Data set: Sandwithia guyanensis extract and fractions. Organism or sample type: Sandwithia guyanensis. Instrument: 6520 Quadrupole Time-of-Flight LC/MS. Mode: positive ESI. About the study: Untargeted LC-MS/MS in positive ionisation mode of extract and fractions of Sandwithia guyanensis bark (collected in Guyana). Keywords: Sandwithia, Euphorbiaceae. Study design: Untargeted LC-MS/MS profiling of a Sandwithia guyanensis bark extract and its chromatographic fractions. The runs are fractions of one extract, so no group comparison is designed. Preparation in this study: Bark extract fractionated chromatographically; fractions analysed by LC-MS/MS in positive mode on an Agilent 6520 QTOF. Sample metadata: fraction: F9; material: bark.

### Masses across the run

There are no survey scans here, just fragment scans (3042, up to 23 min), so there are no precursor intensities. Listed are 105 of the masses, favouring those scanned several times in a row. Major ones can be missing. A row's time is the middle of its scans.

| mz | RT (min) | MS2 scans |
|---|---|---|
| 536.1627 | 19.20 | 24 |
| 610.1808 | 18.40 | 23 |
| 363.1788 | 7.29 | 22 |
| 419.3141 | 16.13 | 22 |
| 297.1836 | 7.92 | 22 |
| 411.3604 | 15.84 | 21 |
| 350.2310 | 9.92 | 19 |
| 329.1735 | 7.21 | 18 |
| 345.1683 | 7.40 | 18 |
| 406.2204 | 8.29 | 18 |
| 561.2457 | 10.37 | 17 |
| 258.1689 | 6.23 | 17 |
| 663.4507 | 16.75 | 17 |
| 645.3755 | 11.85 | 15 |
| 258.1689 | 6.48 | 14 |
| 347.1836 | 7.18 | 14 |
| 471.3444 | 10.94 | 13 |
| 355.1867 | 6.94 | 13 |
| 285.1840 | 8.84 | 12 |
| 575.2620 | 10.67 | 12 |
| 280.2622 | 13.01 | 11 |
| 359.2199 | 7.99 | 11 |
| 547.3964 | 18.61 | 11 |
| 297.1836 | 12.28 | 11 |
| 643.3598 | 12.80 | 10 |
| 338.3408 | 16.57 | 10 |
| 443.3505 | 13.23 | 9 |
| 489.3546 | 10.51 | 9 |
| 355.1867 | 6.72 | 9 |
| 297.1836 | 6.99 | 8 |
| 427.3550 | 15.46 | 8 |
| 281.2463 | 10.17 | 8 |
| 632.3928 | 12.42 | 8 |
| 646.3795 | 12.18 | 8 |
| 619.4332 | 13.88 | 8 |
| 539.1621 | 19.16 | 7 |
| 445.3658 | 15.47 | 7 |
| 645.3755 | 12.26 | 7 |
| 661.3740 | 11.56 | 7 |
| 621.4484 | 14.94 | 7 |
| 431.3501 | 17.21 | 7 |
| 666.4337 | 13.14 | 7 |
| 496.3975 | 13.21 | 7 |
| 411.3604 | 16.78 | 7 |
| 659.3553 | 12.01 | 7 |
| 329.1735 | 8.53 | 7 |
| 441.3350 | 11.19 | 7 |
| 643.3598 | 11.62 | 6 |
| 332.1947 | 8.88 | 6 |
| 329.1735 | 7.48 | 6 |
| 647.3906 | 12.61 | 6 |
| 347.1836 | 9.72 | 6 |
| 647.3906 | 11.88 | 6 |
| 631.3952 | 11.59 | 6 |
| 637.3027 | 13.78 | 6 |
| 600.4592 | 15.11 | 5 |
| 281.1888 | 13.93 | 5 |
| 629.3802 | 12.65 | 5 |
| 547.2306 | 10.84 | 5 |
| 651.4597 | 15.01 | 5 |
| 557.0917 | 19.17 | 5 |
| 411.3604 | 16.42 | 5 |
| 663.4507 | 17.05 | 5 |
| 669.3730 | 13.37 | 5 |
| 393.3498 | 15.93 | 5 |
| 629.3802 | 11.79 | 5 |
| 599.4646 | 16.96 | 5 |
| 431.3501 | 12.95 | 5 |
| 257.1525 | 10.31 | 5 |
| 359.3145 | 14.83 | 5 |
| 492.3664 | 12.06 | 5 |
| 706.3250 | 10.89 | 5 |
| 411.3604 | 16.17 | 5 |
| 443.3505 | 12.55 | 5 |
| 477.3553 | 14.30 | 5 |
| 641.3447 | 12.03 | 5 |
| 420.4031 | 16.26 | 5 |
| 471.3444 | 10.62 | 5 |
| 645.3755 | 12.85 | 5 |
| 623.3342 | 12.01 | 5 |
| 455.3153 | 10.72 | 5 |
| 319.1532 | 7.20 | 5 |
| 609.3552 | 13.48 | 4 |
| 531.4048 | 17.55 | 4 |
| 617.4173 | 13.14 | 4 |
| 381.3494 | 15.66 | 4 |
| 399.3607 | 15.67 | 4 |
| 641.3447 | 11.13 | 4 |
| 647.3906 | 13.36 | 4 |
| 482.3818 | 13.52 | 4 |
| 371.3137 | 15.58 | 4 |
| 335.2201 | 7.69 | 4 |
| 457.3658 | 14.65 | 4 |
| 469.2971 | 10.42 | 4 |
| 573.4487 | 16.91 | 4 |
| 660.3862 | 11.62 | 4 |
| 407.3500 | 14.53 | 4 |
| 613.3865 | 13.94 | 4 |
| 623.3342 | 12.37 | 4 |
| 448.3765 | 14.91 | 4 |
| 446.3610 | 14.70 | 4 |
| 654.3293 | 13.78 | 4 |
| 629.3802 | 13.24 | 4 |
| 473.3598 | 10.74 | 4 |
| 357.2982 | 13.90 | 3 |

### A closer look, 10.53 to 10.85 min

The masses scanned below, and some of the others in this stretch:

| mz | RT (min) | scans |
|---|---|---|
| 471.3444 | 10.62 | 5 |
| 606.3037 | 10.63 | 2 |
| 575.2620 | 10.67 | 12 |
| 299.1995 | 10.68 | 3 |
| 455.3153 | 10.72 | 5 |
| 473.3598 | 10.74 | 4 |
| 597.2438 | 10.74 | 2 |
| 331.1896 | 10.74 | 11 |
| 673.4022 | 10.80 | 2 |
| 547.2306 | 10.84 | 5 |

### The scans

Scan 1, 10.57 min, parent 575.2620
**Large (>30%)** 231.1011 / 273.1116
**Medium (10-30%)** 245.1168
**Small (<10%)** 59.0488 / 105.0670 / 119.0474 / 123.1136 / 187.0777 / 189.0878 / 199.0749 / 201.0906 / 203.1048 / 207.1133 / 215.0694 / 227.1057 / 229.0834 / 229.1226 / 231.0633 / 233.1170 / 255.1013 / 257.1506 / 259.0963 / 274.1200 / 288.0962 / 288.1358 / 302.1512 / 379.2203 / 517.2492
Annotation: Ion formula probably C34H39O8+.
Fragment ions: 59.0488 C3H7O+; 199.0749 C13H11O2+; 215.0694 C13H11O3+; 231.1011 C14H15O3+; 245.1168 C15H17O3+; 255.1013 C16H15O3+; 273.1116 C16H17O4+

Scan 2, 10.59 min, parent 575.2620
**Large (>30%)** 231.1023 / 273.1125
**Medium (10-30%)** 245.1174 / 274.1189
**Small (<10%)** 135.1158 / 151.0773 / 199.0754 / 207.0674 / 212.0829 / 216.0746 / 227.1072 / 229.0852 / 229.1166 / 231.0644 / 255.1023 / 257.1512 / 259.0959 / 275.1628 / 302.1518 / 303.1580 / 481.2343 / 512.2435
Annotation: Ion formula probably C34H39O8+.
Fragment ions: 199.0754 C13H11O2+; 227.1072 C15H15O2+; 229.0852 C14H13O3+; 231.0644 C13H11O4+; 231.1023 C14H15O3+; 245.1174 C15H17O3+; 255.1023 C16H15O3+; 273.1125 C16H17O4+; 274.1189 C16H18O4+•; 303.1580 C18H23O4+

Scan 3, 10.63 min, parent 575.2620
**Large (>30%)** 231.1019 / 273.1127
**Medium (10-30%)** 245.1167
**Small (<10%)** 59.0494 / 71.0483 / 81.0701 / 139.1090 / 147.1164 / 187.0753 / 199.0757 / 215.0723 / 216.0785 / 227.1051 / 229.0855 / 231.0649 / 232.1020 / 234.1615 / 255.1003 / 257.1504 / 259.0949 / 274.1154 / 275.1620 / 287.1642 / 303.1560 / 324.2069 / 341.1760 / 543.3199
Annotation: Ion formula probably C34H39O8+.
Fragment ions: 59.0494 C3H7O+; 147.1164 C11H15+; 187.0753 C12H11O2+; 199.0757 C13H11O2+; 229.0855 C14H13O3+; 231.0649 C13H11O4+; 231.1019 C14H15O3+; 245.1167 C15H17O3+; 273.1127 C16H17O4+

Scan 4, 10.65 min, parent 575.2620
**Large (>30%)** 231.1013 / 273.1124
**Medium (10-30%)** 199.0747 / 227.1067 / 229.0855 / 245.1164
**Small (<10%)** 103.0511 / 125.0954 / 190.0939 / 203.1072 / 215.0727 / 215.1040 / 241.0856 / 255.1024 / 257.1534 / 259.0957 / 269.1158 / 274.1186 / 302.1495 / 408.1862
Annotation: Ion formula probably C34H39O8+.
Fragment ions: 199.0747 C13H11O2+; 227.1067 C15H15O2+; 229.0855 C14H13O3+; 231.1013 C14H15O3+; 241.0856 C15H13O3+; 245.1164 C15H17O3+; 255.1024 C16H15O3+; 259.0957 C15H15O4+; 273.1124 C16H17O4+

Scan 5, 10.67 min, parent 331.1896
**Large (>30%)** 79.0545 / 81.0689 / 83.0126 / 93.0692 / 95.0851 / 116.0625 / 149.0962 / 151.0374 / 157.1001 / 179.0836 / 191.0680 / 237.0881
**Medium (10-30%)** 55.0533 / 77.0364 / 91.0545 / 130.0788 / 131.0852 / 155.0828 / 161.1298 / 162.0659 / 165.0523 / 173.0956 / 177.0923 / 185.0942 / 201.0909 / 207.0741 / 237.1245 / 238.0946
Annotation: Ion formula C20H27O4+; adduct and structure open.

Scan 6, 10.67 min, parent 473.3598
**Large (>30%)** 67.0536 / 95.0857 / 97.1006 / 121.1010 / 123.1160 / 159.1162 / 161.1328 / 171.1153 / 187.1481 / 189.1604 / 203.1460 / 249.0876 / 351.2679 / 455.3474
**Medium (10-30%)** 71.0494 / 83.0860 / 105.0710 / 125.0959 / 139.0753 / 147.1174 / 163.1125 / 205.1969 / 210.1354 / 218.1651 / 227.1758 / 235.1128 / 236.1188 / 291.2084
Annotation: Ion formula C30H49O4+; adduct and structure open.
Fragment ions: 67.0536 C5H7+; 71.0494 C4H7O+; 83.0860 C6H11+; 95.0857 C7H11+; 97.1006 C7H13+; 121.1010 C9H13+; 123.1160 C9H15+; 125.0959 C8H13O+; 139.0753 C8H11O2+; 147.1174 C11H15+; 159.1162 C12H15+; 161.1328 C12H17+; 163.1125 C11H15O+; 187.1481 C14H19+; 235.1128 C17H15O+; 236.1188 C17H16O+•

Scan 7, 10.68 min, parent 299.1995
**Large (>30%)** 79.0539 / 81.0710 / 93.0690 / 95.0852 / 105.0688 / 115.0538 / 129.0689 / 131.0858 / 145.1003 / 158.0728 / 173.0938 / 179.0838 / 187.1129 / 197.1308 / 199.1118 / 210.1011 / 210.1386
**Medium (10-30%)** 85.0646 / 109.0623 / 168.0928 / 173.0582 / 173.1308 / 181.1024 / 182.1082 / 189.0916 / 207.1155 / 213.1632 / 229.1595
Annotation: Ion formula C20H27O2+; adduct and structure open.

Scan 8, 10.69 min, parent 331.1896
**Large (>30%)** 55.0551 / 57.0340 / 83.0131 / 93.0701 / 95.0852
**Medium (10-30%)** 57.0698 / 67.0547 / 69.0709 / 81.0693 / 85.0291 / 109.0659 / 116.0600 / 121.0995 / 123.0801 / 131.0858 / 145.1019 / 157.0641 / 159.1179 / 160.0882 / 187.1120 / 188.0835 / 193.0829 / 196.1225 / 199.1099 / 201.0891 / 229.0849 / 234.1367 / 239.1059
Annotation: Likely formula C20H26O4 ([M+H]+, ion C20H27O4+).
Fragment ions: 55.0551 C4H7+; 57.0340 C3H5O+; 57.0698 C4H9+; 67.0547 C5H7+; 69.0709 C5H9+; 81.0693 C6H9+; 83.0131 C4H3O2+; 85.0291 C4H5O2+; 93.0701 C7H9+; 95.0852 C7H11+; 123.0801 C8H11O+; 131.0858 C10H11+; 145.1019 C11H13+; 157.0641 C11H9O+; 159.1179 C12H15+; 160.0882 C11H12O+•; 187.1120 C13H15O+; 188.0835 C12H12O2+•

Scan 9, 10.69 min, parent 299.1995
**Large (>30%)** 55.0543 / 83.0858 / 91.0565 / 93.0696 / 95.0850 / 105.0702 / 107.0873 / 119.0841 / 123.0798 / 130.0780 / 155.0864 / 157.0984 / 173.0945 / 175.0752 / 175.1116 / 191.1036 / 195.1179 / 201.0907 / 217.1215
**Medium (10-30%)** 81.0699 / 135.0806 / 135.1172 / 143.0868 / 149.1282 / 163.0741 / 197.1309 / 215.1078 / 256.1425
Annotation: Ion formula C20H27O2+; adduct and structure open.
Fragment ions: 55.0543 C4H7+; 81.0699 C6H9+; 83.0858 C6H11+; 93.0696 C7H9+; 95.0850 C7H11+; 105.0702 C8H9+; 123.0798 C8H11O+; 130.0780 C10H10+•; 135.0806 C9H11O+; 135.1172 C10H15+; 155.0864 C12H11+; 175.0752 C11H11O2+; 175.1116 C12H15O+; 195.1179 C15H15+; 201.0907 C13H13O2+; 217.1215 C14H17O2+

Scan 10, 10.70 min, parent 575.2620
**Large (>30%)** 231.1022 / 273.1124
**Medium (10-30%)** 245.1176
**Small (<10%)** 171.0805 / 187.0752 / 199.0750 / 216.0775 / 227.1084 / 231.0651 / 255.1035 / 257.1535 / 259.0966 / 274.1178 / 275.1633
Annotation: Ion formula probably C34H39O8+.
Fragment ions: 199.0750 C13H11O2+; 231.1022 C14H15O3+; 245.1176 C15H17O3+; 257.1535 C17H21O2+; 273.1124 C16H17O4+

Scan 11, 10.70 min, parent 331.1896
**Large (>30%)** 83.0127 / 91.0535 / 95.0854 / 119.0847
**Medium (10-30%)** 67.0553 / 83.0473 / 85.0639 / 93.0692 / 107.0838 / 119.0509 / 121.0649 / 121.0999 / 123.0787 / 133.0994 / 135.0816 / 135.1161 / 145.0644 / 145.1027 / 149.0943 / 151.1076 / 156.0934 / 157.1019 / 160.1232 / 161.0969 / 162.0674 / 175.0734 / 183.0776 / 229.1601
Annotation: Ion formula C20H27O4+; adduct and structure open.
Fragment ions: 83.0127 C4H3O2+; 85.0639 C5H9O+; 91.0535 C7H7+; 93.0692 C7H9+; 95.0854 C7H11+; 119.0847 C9H11+; 121.0649 C8H9O+; 135.1161 C10H15+; 145.0644 C10H9O+; 156.0934 C12H12+•; 157.1019 C12H13+; 161.0969 C11H13O+; 162.0674 C10H10O2+•

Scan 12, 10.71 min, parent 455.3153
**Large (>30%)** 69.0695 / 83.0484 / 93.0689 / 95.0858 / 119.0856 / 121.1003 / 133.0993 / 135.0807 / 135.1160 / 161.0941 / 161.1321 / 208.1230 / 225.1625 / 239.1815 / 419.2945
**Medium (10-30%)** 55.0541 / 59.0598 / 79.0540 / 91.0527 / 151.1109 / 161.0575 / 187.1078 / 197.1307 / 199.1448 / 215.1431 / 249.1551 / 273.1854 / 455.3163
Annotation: Ion formula probably C29H43O4+.
Fragment ions: 55.0541 C4H7+; 69.0695 C5H9+; 79.0540 C6H7+; 83.0484 C5H7O+; 93.0689 C7H9+; 95.0858 C7H11+; 119.0856 C9H11+; 121.1003 C9H13+; 135.0807 C9H11O+; 135.1160 C10H15+; 151.1109 C10H15O+; 161.1321 C12H17+; 215.1431 C15H19O+; 273.1854 C18H25O2+; 419.2945 C29H39O2+; 455.3163 C29H43O4+ precursor

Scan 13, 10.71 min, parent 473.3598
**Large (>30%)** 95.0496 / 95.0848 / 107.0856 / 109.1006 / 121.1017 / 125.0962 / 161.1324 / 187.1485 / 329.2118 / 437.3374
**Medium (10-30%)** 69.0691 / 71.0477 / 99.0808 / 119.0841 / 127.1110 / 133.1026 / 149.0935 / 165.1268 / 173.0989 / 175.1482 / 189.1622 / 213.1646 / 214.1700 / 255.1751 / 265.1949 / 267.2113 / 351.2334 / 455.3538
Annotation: Likely formula C30H48O4 ([M+H]+, ion C30H49O4+).
Fragment ions: 69.0691 C5H9+; 95.0496 C6H7O+; 95.0848 C7H11+; 99.0808 C6H11O+; 107.0856 C8H11+; 109.1006 C8H13+; 121.1017 C9H13+; 125.0962 C8H13O+; 127.1110 C8H15O+; 161.1324 C12H17+; 165.1268 C11H17O+; 175.1482 C13H19+; 187.1485 C14H19+; 213.1646 C16H21+; 255.1751 C18H23O+; 267.2113 C20H27+; 329.2118 C21H29O3+; 455.3538 C30H47O3+

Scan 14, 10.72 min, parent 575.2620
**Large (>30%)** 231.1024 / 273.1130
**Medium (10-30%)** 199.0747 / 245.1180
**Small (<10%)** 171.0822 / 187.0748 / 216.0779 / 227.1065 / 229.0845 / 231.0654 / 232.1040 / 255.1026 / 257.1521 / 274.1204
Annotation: Ion formula probably C34H39O8+.
Fragment ions: 187.0748 C12H11O2+; 199.0747 C13H11O2+; 227.1065 C15H15O2+; 231.1024 C14H15O3+; 245.1180 C15H17O3+; 273.1130 C16H17O4+

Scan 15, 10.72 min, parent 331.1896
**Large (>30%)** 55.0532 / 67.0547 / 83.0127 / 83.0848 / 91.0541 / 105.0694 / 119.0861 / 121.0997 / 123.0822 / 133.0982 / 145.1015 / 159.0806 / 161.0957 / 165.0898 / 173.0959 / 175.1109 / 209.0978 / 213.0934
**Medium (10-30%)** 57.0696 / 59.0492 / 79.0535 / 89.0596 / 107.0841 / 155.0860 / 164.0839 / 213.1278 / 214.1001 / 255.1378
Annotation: Ion formula C20H27O4+; adduct and structure open.
Fragment ions: 57.0696 C4H9+; 59.0492 C3H7O+; 67.0547 C5H7+; 79.0535 C6H7+; 83.0127 C4H3O2+; 83.0848 C6H11+; 91.0541 C7H7+; 105.0694 C8H9+; 119.0861 C9H11+; 145.1015 C11H13+; 155.0860 C12H11+; 159.0806 C11H11O+; 161.0957 C11H13O+; 164.0839 C10H12O2+•; 173.0959 C12H13O+; 175.1109 C12H15O+; 213.1278 C15H17O+; 255.1378 C17H19O2+

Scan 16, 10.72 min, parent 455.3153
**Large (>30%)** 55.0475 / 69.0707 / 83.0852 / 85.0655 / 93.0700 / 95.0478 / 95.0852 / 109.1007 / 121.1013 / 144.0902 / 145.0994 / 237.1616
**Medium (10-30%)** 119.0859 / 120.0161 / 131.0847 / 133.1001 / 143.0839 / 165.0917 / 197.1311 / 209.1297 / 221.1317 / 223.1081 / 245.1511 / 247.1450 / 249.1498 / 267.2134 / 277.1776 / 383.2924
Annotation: By mass alone: 165.0917 C10H13O2+, 121.1013 C9H13+, 119.0859 C9H11+, 109.1007 C8H13+, 95.0852 C7H11+, 93.0700 C7H9+, 85.0655 C5H9O+, 83.0852 C6H11+. Formula: undetermined. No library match.

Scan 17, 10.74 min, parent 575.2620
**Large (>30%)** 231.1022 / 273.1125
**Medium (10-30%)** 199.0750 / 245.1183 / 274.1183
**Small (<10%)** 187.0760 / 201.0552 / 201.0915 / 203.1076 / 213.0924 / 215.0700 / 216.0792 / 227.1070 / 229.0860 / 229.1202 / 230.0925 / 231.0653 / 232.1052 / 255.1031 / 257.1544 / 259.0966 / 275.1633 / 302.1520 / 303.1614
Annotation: Ion formula probably C34H39O8+.
Fragment ions: 199.0750 C13H11O2+; 227.1070 C15H15O2+; 229.0860 C14H13O3+; 231.0653 C13H11O4+; 231.1022 C14H15O3+; 245.1183 C15H17O3+; 259.0966 C15H15O4+; 273.1125 C16H17O4+; 275.1633 C17H23O3+

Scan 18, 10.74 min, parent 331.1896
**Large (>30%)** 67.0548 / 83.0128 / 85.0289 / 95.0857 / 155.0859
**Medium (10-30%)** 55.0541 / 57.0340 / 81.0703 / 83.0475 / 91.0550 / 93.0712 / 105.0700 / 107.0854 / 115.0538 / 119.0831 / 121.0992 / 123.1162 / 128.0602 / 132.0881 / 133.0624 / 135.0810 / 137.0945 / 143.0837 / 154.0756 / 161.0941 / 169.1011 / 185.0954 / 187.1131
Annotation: Ion formula probably C20H27O4+.
Fragment ions: 55.0541 C4H7+; 57.0340 C3H5O+; 67.0548 C5H7+; 81.0703 C6H9+; 83.0128 C4H3O2+; 85.0289 C4H5O2+; 91.0550 C7H7+; 95.0857 C7H11+; 105.0700 C8H9+; 107.0854 C8H11+; 115.0538 C9H7+; 123.1162 C9H15+; 135.0810 C9H11O+; 155.0859 C12H11+; 169.1011 C13H13+; 185.0954 C13H13O+

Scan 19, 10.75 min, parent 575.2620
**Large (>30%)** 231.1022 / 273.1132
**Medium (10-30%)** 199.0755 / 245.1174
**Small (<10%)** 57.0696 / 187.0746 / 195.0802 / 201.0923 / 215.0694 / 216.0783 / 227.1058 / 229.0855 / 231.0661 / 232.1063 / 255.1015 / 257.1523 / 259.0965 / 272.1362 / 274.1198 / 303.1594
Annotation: Ion formula probably C34H39O8+.
Fragment ions: 187.0746 C12H11O2+; 199.0755 C13H11O2+; 227.1058 C15H15O2+; 229.0855 C14H13O3+; 231.0661 C13H11O4+; 231.1022 C14H15O3+; 245.1174 C15H17O3+; 255.1015 C16H15O3+; 259.0965 C15H15O4+; 273.1132 C16H17O4+; 303.1594 C18H23O4+

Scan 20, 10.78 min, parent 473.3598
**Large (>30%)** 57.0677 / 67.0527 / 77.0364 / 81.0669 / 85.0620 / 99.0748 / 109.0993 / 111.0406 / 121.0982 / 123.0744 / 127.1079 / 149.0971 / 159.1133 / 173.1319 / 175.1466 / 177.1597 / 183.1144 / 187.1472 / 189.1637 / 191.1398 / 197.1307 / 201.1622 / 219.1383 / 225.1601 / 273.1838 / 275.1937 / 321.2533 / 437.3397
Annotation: Ion formula probably C30H49O4+. Much of the strong signal is not assigned to this ion.

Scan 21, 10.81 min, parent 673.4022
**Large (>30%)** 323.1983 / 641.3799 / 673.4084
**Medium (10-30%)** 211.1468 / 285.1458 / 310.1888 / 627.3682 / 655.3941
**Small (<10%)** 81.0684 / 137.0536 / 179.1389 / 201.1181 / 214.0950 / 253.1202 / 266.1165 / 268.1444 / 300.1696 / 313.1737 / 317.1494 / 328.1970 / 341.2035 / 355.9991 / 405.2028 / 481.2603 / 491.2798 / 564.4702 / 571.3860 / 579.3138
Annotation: Mass differences fit H2O to 655.3941, CH4O to 641.3799. Formula: undetermined. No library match.

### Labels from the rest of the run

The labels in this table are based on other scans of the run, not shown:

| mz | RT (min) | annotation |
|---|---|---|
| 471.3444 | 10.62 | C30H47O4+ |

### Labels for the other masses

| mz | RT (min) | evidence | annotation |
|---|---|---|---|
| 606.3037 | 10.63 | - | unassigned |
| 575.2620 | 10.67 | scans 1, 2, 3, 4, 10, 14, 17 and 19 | tentatively C34H39O8+ |
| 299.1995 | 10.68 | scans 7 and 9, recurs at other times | probably C20H27O2+ (perhaps background, or a peak's tail) |
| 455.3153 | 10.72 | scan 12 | tentatively C29H43O4+ |
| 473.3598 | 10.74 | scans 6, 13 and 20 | probably C30H48O4 [M+H]+ |
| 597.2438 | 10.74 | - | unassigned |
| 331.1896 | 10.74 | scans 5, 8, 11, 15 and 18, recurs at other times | probably C20H26O4 [M+H]+ (perhaps background, or a peak's tail) |
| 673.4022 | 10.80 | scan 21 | unassigned |
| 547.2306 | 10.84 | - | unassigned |